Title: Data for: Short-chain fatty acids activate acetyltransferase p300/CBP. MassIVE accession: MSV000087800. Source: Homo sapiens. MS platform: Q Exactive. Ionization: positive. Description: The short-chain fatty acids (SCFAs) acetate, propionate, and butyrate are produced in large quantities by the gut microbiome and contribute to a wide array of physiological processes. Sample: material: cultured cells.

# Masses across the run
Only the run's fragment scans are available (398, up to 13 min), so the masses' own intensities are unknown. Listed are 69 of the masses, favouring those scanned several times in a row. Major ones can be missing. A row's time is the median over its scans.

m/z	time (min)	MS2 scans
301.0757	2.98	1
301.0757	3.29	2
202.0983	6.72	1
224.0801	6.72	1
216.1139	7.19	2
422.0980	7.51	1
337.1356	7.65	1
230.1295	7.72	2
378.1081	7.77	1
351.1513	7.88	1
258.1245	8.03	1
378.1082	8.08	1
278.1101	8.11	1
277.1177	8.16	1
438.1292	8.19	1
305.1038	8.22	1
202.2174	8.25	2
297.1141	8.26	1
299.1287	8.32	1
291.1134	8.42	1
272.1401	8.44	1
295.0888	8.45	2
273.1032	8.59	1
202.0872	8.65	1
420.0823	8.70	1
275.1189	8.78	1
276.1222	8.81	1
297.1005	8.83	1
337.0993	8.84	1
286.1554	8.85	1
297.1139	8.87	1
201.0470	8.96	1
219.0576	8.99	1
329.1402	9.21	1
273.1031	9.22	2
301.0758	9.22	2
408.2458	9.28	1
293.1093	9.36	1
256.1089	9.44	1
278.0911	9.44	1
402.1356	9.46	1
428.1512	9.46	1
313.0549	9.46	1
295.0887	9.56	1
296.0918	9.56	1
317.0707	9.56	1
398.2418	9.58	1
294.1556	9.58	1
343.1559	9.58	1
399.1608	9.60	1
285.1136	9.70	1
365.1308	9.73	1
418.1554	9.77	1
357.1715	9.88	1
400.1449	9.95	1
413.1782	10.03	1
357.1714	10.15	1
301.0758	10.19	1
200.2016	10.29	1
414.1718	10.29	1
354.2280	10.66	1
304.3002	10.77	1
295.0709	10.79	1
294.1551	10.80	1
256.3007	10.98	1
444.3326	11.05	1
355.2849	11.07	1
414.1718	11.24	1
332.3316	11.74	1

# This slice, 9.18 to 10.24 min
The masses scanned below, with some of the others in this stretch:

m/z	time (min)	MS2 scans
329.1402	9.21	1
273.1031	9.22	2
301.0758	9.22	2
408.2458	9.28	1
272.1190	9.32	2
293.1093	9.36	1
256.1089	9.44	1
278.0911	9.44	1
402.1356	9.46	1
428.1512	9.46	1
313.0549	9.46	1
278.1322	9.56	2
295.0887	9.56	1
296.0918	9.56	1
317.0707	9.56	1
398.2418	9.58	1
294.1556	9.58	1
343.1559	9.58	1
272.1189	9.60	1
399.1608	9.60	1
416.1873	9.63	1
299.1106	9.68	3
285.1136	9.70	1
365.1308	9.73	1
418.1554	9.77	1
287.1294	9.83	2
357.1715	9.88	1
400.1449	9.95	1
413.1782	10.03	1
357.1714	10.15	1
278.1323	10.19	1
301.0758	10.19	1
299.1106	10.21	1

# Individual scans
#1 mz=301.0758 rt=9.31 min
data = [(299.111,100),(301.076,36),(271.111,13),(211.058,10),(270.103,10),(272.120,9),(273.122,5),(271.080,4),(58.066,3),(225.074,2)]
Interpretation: Tentative composition C18H15NaOP+. Another ion of the same compound would help confirm this. Much of the strong signal is not assigned to this ion.

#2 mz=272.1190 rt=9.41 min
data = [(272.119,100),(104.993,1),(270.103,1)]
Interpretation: Ion formula C18H14N3+; adduct and structure open. A better scan would help confirm this.

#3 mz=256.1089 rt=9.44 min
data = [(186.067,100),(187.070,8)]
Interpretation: Tentative composition C14H14N3O2+.
Peak assignments:
186.067 C10H8N3O+ (C4H6O lost)

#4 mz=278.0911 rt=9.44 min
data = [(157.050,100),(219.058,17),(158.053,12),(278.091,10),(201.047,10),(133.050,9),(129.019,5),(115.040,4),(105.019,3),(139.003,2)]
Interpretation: Candidate ion formulas, none certain: C9H17N3O5P+ 0.14. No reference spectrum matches.

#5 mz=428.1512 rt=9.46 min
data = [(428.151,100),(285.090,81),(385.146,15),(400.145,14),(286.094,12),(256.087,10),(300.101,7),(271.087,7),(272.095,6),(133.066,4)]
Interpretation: Neutral losses: HNCO to 385.146. Formula: undetermined. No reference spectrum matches.

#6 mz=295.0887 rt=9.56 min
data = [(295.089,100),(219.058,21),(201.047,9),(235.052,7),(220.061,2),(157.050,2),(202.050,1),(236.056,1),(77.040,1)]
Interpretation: [M+H]+ of C18H15O2P, probably O=P(Oc1ccccc1)(c1ccccc1)c1ccccc1.
Peak assignments:
219.058 C12H12O2P+ (C6H4 lost)
295.089 precursor
Possible structures for C18H15O2P [M+H]+ (probability):
O=P(Oc1ccccc1)(c1ccccc1)c1ccccc1 0.74
other 0.26

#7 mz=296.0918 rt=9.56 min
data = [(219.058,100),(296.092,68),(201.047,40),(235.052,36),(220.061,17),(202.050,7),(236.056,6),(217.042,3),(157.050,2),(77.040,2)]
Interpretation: Tentatively O=P(Oc1ccccc1)(c1ccccc1)c1ccccc1 (C18H15O2P, [M+H]+). Likely class: Benzene and substituted derivatives. The selected precursor is its M+1 isotope peak.

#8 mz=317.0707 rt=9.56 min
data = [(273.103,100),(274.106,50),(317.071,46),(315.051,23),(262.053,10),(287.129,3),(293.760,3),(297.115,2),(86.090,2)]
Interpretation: Appears at about the same time as scan 6, and the two masses fit one molecule, C18H15O2P, as [M+H]+ there and [M+Na]+ here. The ion is then C18H15NaO2P+.

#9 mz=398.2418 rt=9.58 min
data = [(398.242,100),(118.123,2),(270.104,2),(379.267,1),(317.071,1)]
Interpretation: Tentative composition C21H33N3NaO3+. Another ion of the same compound would help confirm this.

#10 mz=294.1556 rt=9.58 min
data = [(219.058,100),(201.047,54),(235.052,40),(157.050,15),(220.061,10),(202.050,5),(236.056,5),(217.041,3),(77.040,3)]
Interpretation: Ion formula C12H24NO7+; adduct and structure open. Much of the strong signal is not assigned to this ion.

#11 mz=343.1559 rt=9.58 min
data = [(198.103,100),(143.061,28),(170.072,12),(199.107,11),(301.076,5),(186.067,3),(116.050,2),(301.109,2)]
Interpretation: Low-mass fragments fit 170.072 C10H8N3+, 143.061 C9H7N2+. Candidate ion formulas, none certain: C13H23N6O3S+ 0.19. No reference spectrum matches.

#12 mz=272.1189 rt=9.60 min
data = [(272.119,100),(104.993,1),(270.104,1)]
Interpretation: Ion formula C18H14N3+; adduct and structure open. A better scan would help confirm this.

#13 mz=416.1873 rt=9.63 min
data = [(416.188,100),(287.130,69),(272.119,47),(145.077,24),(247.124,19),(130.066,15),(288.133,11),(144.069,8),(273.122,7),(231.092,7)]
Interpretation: Low-mass fragments fit 145.077 C9H9N2+, 130.066 C9H8N+. Often a marker: 130.066 (indole methylene); isomers are possible. Formula: undetermined. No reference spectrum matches.

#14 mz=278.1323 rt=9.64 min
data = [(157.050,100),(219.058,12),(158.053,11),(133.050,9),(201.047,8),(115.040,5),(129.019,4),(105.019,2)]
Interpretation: [M+H]+ of C12H20O7, probably Triethyl citrate, CCOC(=O)CC(O)(CC(=O)OCC)C(=O)OCC. Likely class: Carboxylic acids and derivatives. The selected precursor is its M+1 isotope peak.

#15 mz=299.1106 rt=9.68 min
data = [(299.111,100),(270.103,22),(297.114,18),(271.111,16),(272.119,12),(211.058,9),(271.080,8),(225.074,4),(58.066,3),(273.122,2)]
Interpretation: Ion formula C12H20NaO7+; adduct and structure open.

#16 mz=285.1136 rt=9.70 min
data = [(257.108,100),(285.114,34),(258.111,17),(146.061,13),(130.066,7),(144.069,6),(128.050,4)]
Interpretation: Tentative composition C18H13N4+.

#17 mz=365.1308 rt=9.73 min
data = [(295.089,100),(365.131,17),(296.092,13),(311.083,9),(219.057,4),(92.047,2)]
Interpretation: Candidate ion formulas, none certain: C21H18FN2O3+ 0.33. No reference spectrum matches.

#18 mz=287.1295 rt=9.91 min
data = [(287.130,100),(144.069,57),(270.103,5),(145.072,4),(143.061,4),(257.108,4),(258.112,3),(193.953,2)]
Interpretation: Tentative composition C18H15N4+.
Peak assignments:
143.061 C9H7N2+ (C9H8N2 lost)
144.069 C9H8N2+•
270.103 C18H12N3+ (NH3 lost)
287.130 precursor

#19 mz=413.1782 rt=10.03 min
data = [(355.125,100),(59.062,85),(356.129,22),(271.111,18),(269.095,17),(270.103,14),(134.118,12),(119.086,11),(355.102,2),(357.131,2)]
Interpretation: Low-mass fragments fit 134.118 C6H16NO2+, 119.086 C9H11+. Formula: undetermined. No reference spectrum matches.

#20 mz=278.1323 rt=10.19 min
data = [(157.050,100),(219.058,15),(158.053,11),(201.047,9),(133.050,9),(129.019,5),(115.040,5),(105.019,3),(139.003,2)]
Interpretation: [M+H]+ of C12H20O7, probably Triethyl citrate, CCOC(=O)CC(O)(CC(=O)OCC)C(=O)OCC. Likely class: Carboxylic acids and derivatives. The selected precursor is its M+1 isotope peak.

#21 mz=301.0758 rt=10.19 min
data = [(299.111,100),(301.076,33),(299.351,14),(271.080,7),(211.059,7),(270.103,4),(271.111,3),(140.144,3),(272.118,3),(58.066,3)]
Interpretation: Tentative composition C18H15NaOP+. Another ion of the same compound would help confirm this. Much of the strong signal is not assigned to this ion.

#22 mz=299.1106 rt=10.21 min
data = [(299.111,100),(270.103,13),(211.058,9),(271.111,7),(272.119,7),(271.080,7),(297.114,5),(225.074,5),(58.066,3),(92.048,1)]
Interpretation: Ion formula C12H20NaO7+; adduct and structure open.

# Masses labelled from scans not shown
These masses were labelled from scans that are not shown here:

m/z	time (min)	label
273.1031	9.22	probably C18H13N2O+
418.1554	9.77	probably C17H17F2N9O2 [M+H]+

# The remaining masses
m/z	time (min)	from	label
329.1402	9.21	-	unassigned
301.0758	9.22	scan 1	tentatively C18H15NaOP+ (the spectrum may be mixed)
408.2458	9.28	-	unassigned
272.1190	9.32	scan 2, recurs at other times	probably C18H14N3+ (perhaps background, or a peak's tail)
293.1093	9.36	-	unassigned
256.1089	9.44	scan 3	tentatively C14H14N3O2+
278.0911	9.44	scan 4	unassigned
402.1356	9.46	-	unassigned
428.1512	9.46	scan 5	unassigned
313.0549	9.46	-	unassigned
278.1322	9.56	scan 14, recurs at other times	perhaps an isotope peak of C12H21O7+ (perhaps background, or a peak's tail)
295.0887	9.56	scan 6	likely O=P(Oc1ccccc1)(c1ccccc1)c1ccccc1, C18H15O2P [M+H]+, usually a lab contaminant
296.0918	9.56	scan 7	perhaps an isotope peak of C18H16O2P+
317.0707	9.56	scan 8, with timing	probably [M+Na]+ of the molecule that gives 295.0887 (likely O=P(Oc1ccccc1)(c1ccccc1)c1ccccc1), usually a lab contaminant
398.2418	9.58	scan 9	tentatively C21H33N3NaO3+
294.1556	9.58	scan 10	probably C12H24NO7+ (the spectrum may be mixed)
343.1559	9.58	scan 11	unassigned
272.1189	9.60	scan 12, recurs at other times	probably C18H14N3+ (perhaps background, or a peak's tail)
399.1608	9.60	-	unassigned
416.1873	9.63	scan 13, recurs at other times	unassigned (perhaps background, or a peak's tail)
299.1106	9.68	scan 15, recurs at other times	probably C12H20NaO7+ (perhaps background, or a peak's tail)
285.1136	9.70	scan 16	tentatively C18H13N4+
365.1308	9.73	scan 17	unassigned
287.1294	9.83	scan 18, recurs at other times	tentatively C18H15N4+ (perhaps background, or a peak's tail)
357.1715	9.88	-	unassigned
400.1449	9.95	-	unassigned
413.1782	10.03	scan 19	unassigned
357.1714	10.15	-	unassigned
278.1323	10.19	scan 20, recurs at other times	perhaps an isotope peak of C12H21O7+ (perhaps background, or a peak's tail)
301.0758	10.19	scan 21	tentatively C18H15NaOP+ (the spectrum may be mixed)
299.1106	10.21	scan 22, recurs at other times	probably C12H20NaO7+ (perhaps background, or a peak's tail)

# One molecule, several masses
- At 9.56 min, 2 masses probably come from one molecule, likely O=P(Oc1ccccc1)(c1ccccc1)c1ccccc1 (C18H15O2P), usually a lab contaminant: 295.0887 [M+H]+ and 317.0707 [M+Na]+.